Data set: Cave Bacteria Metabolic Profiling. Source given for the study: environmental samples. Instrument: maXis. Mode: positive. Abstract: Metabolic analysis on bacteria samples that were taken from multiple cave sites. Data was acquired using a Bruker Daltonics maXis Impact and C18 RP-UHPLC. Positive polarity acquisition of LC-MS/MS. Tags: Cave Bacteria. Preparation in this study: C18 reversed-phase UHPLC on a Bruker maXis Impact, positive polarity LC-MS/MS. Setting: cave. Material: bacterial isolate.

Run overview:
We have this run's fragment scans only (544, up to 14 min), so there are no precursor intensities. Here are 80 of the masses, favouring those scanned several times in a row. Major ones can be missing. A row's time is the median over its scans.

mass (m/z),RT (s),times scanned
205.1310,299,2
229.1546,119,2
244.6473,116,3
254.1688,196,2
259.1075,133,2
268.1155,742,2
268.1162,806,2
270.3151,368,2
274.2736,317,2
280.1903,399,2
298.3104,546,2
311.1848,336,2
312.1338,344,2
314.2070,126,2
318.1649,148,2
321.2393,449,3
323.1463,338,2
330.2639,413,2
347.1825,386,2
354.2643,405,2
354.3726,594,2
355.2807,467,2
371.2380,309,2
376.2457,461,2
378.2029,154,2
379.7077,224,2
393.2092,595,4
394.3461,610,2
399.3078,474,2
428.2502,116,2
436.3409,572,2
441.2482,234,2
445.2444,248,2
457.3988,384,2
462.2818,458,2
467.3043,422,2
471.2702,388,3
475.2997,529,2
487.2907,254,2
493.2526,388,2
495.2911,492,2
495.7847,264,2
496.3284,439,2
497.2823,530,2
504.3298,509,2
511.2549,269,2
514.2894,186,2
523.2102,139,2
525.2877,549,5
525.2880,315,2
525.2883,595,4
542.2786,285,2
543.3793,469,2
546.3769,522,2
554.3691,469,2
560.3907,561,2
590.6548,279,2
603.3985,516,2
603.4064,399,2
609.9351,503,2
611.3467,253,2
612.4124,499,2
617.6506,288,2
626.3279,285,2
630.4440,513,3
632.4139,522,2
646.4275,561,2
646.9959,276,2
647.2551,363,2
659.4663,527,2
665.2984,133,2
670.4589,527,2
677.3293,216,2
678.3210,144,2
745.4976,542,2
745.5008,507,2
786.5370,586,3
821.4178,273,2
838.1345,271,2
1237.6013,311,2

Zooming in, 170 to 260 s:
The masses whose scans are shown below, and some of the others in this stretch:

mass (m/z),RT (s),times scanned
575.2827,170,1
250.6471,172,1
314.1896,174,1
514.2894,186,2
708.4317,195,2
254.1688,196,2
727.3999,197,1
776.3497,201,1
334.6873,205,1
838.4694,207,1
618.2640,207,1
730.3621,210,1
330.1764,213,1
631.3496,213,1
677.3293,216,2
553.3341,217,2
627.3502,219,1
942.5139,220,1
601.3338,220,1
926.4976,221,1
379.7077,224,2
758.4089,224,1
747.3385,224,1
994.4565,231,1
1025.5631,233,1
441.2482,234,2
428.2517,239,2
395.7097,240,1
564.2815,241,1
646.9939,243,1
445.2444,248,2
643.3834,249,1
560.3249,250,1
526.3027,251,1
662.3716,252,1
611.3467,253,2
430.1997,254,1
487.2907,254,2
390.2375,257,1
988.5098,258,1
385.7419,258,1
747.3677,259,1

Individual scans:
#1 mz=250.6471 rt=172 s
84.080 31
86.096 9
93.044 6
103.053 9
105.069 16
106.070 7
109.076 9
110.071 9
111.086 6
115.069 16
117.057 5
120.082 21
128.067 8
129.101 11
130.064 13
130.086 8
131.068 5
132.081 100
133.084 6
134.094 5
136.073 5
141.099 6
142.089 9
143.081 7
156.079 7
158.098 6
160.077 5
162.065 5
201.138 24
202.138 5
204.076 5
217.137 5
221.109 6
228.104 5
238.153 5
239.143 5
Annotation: No formula scored well. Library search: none.

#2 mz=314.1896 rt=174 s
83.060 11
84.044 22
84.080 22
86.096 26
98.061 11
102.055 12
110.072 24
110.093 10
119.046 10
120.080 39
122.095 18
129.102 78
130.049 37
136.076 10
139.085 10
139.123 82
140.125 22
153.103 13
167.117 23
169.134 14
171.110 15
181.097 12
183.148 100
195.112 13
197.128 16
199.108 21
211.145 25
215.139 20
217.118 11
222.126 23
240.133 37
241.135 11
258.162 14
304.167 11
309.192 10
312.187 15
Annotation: Fragments with one fitting formula: 102.055 C4H8NO2+, 86.096 C5H12N+, 84.080 C5H10N+. Candidate ion formulas, none certain: C15H28N3O2S+ 0.11. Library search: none.

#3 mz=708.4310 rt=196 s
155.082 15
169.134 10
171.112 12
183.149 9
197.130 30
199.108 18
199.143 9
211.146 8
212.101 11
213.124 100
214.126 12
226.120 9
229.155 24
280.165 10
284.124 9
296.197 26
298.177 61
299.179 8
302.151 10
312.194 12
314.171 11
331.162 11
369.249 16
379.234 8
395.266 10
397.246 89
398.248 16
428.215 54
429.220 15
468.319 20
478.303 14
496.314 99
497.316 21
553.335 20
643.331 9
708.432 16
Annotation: [M+H]+ of C34H57N7O9; probably CC(C)C(NC(=O)C(NC(=O)C1CCCN1C(=O)C(N)C(C)O)C(C)C)C(=O)NC(C(=O)N1CCCC1C(=O)N1CCCC1C(=O)O)C(C)C or a near isomer. Confidence 0.76.
Annotated peaks:
708.432 precursor
296.197 C15H26N3O3+
280.165 C14H22N3O3+
229.155 C11H21N2O3+
226.120 C10H16N3O3+
213.124 C10H17N2O3+
211.146 C11H19N2O2+
199.143 C10H19N2O2+
199.108 C9H15N2O3+
197.130 C10H17N2O2+
183.149 C10H19N2O+
171.112 C8H15N2O2+
169.134 C9H17N2O+
155.082 C7H11N2O2+

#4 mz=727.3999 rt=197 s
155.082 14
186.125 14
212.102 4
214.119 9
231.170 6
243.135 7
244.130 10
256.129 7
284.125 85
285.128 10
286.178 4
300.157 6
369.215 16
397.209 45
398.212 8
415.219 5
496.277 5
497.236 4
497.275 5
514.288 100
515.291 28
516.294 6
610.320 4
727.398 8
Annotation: Ion formula probably C32H55N8O11+. Confidence 0.88.
Annotated peaks:
727.398 precursor
214.119 C9H16N3O3+
212.102 C9H14N3O3+
186.125 C8H16N3O2+
155.082 C7H11N2O2+

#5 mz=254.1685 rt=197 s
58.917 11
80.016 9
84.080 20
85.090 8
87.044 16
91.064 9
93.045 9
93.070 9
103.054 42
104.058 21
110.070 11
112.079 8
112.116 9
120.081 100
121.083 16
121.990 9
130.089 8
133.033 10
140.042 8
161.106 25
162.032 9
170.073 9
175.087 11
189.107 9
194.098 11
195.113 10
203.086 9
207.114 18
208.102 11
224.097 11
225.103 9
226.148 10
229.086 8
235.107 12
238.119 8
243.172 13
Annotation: Fragments with one fitting formula: 84.080 C5H10N+. No formula scored well. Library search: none.

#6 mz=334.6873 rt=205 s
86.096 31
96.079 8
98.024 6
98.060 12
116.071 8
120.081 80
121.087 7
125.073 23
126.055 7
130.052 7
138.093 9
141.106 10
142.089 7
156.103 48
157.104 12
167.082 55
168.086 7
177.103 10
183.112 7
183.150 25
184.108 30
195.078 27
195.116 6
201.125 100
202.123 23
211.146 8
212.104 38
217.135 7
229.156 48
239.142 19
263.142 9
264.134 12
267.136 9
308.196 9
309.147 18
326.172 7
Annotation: Fragments with one fitting formula: 125.073 C6H9N2O+, 116.071 C5H10NO2+, 86.096 C5H12N+. No formula scored well. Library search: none.

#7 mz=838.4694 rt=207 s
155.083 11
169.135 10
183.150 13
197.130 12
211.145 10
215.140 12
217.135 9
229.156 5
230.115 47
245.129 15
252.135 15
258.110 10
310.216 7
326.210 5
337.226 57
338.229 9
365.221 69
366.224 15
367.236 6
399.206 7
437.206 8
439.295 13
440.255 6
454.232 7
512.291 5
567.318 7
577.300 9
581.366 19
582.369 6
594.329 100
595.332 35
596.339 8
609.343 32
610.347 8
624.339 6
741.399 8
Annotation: C38H64N9O12+; most likely C38H63N9O12 as [M+H]+. No structure assigned. This scan alone may not settle the call. Confidence 0.87.
Possible structures for C38H63N9O12 [M+H]+ (probability):
CC(C)CC(NC(=O)C(NC(=O)C1CCCN1C(=O)C(CCC(=O)O)NC(=O)C(N)CCC(N)=O)C(C)C)C(=O)NCC(=O)N1CCCC1C(=O)NC(C(=O)O)C(C)C (0.10)
not listed (0.90)
Annotated peaks:
252.135 C12H18N3O3+
229.156 C11H21N2O3+
217.135 C13H17N2O+
215.140 C10H19N2O3+
211.145 C11H19N2O2+
197.130 C10H17N2O2+
183.150 C10H19N2O+
169.135 C9H17N2O+
155.083 C7H11N2O2+

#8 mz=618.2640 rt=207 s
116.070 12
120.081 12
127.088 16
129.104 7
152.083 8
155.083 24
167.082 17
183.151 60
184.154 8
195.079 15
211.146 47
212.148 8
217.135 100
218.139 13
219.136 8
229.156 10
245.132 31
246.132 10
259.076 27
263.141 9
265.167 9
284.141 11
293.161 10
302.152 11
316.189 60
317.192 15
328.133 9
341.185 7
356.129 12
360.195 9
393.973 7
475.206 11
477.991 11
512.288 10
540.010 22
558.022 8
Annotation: C29H40N5O8S+; most likely C29H39N5O8S as [M+H]+. No structure assigned. This scan alone may not settle the call. Confidence 0.82.
Possible structures for C29H39N5O8S [M+H]+ (probability):
CS(=O)CCC(NC(=O)C1CCC(=O)N1)C(=O)N1CCCC1C(=O)NC(Cc1ccccc1)C(=O)N1CCCC1C(=O)O (in silico) (0.12)
not listed (0.88)
Annotated peaks:
512.288 C27H38N5O5+
229.156 C11H21N2O3+
183.151 C10H19N2O+
167.082 C8H11N2O2+
155.083 C7H11N2O2+
127.088 C6H11N2O+
120.081 C8H10N+
116.070 C5H10NO2+

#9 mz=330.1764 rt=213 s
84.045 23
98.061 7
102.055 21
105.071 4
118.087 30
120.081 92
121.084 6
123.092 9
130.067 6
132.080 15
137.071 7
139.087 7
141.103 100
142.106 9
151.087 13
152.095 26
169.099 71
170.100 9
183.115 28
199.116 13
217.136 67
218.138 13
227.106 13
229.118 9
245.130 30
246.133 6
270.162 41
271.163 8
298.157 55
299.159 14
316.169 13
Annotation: Fragments with one fitting formula: 118.087 C5H12NO2+, 102.055 C4H8NO2+. No formula scored well. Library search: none.

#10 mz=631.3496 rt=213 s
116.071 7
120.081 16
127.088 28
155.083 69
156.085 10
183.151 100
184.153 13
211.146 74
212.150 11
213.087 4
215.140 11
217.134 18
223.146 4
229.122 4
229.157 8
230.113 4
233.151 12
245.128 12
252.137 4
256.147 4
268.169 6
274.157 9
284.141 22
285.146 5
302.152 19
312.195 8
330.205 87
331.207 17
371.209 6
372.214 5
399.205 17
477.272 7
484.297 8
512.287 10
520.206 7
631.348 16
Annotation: C31H47N6O8+; most likely C31H46N6O8 as [M+H]+. No structure assigned. Confidence 0.96.
Annotated peaks:
631.348 precursor
512.287 C27H38N5O5+
256.147 C15H18N3O+
245.128 C14H17N2O2+
230.113 C9H16N3O4+
217.134 C13H17N2O+
215.140 C10H19N2O3+
183.151 C10H19N2O+
155.083 C7H11N2O2+
127.088 C6H11N2O+
120.081 C8H10N+
116.071 C5H10NO2+

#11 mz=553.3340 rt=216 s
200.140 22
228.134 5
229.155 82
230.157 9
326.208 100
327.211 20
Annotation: Tentatively CCC(C)C(NC(=O)C(N)CC(N)=O)C(=O)N1CCCC1C(=O)N1CCCC1C(=O)NC(CC(C)C)C(=O)O or a related isomer (C26H44N6O7, [M+H]+). Confidence 0.52.
Annotated peaks:
326.208 C16H28N3O4+
229.155 C11H21N2O3+
228.134 C10H18N3O3+
200.140 C9H18N3O2+

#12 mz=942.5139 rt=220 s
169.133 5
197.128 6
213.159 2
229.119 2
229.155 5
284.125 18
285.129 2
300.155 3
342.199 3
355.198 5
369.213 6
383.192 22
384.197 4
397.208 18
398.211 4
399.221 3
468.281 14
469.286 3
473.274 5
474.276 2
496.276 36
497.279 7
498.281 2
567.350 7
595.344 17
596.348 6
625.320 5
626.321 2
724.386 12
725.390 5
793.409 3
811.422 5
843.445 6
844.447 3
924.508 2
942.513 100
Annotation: C42H72N9O15+; most likely C42H71N9O15 as [M+H]+. No structure assigned. Confidence 0.77.
Annotated peaks:
942.513 precursor
924.508 C42H70N9O14+ loss of H2O
843.445 C37H63N8O14+ loss of C5H9NO
169.133 C9H17N2O+

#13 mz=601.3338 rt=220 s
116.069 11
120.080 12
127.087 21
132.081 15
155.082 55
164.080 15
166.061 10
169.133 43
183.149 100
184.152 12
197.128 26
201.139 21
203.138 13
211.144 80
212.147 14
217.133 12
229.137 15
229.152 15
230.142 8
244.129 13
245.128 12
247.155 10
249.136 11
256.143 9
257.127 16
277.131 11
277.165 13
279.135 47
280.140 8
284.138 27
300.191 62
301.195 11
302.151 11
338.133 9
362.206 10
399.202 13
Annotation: C30H45N6O7+; most likely C30H44N6O7 as [M+H]+. No structure assigned. Confidence 0.97.
Annotated peaks:
338.133 C15H20N3O6+
245.128 C14H17N2O2+
244.129 C10H18N3O4+
230.142 C12H16N5+
217.133 C13H17N2O+
211.144 C11H19N2O2+
201.139 C13H17N2+
197.128 C10H17N2O2+
183.149 C10H19N2O+
169.133 C9H17N2O+
166.061 C7H8N3O2+
155.082 C7H11N2O2+
132.081 C9H10N+
127.087 C6H11N2O+
120.080 C8H10N+

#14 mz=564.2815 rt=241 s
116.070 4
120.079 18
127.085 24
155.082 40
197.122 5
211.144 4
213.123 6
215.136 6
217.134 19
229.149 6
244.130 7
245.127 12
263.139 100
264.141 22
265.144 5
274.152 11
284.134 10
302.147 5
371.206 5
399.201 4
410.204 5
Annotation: C30H38N5O6+; most likely C30H37N5O6 as [M+H]+. No structure assigned. Confidence 0.97. Likely class: Polypeptides.
Possible structures for C30H37N5O6 [M+H]+ (probability):
NCC(=O)N1CCCC1C(=O)NC(Cc1ccccc1)C(=O)N1CCCC1C(=O)NC(Cc1ccccc1)C(=O)O (in silico) (0.22)
not listed (0.78)
Annotated peaks:
399.201 C21H27N4O4+
371.206 C20H27N4O3+
284.134 C11H18N5O4+
263.139 C14H19N2O3+
244.130 C10H18N3O4+
217.134 C13H17N2O+
213.123 C10H17N2O3+
211.144 C11H19N2O2+
197.122 C5H17N4O4+
155.082 C7H11N2O2+
120.079 C8H10N+
116.070 C5H10NO2+

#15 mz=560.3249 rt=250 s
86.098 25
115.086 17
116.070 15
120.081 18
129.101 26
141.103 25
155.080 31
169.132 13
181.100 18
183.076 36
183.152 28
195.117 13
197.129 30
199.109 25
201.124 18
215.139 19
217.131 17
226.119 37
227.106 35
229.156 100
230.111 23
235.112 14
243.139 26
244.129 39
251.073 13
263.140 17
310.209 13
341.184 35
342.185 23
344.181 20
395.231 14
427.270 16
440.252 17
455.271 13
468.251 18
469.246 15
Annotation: Fragments with one fitting formula: 116.070 C5H10NO2+, 115.086 C5H11N2O+, 86.098 C5H12N+. No formula scored well. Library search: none.

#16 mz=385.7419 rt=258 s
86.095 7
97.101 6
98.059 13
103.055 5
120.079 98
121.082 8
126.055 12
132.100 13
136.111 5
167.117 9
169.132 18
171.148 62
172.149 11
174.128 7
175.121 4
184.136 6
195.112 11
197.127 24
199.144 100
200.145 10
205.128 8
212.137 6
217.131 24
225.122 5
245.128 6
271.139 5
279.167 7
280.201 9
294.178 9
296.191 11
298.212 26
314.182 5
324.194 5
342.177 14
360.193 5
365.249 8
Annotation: Fragments with one fitting formula: 97.101 C7H13+, 86.095 C5H12N+. No formula scored well. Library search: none.

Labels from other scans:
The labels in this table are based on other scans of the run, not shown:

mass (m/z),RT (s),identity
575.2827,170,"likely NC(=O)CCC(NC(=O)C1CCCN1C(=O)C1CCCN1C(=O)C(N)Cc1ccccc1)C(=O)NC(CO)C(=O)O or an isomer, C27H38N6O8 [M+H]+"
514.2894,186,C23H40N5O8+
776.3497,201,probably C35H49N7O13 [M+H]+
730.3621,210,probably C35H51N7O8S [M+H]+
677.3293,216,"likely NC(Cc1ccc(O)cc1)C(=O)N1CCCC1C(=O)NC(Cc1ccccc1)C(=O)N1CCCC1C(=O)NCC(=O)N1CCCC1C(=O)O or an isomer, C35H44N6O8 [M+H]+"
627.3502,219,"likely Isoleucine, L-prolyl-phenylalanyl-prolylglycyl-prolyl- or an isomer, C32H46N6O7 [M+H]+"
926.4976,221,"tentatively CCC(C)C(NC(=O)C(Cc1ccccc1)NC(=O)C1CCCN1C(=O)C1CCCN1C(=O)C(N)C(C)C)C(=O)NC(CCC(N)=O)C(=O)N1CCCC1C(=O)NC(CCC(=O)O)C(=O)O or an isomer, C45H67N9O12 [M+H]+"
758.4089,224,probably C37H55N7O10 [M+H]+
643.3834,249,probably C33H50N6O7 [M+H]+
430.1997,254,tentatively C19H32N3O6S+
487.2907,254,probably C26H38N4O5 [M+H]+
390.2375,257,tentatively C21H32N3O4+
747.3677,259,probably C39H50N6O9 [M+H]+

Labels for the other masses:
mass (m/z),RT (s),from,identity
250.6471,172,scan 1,unlabelled
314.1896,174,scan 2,unlabelled
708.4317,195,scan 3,"likely CC(C)C(NC(=O)C(NC(=O)C1CCCN1C(=O)C(N)C(C)O)C(C)C)C(=O)NC(C(=O)N1CCCC1C(=O)N1CCCC1C(=O)O)C(C)C or an isomer, C34H57N7O9 [M+H]+"
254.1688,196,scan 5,unlabelled
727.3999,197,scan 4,tentatively C32H55N8O11+
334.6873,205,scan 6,unlabelled
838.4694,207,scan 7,probably C38H63N9O12 [M+H]+
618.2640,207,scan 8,probably C29H39N5O8S [M+H]+
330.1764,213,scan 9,unlabelled
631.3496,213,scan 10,probably C31H46N6O8 [M+H]+
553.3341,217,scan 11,"tentatively CCC(C)C(NC(=O)C(N)CC(N)=O)C(=O)N1CCCC1C(=O)N1CCCC1C(=O)NC(CC(C)C)C(=O)O or an isomer, C26H44N6O7 [M+H]+"
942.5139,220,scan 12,probably C42H71N9O15 [M+H]+
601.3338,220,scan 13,probably C30H44N6O7 [M+H]+
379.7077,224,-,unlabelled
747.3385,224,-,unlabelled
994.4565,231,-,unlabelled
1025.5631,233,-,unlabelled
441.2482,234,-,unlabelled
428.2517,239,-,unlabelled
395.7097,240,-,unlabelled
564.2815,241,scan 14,probably C30H37N5O6 [M+H]+
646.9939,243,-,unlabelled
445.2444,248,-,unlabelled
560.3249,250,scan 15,unlabelled
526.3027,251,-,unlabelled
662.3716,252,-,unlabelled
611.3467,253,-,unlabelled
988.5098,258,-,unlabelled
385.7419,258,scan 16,unlabelled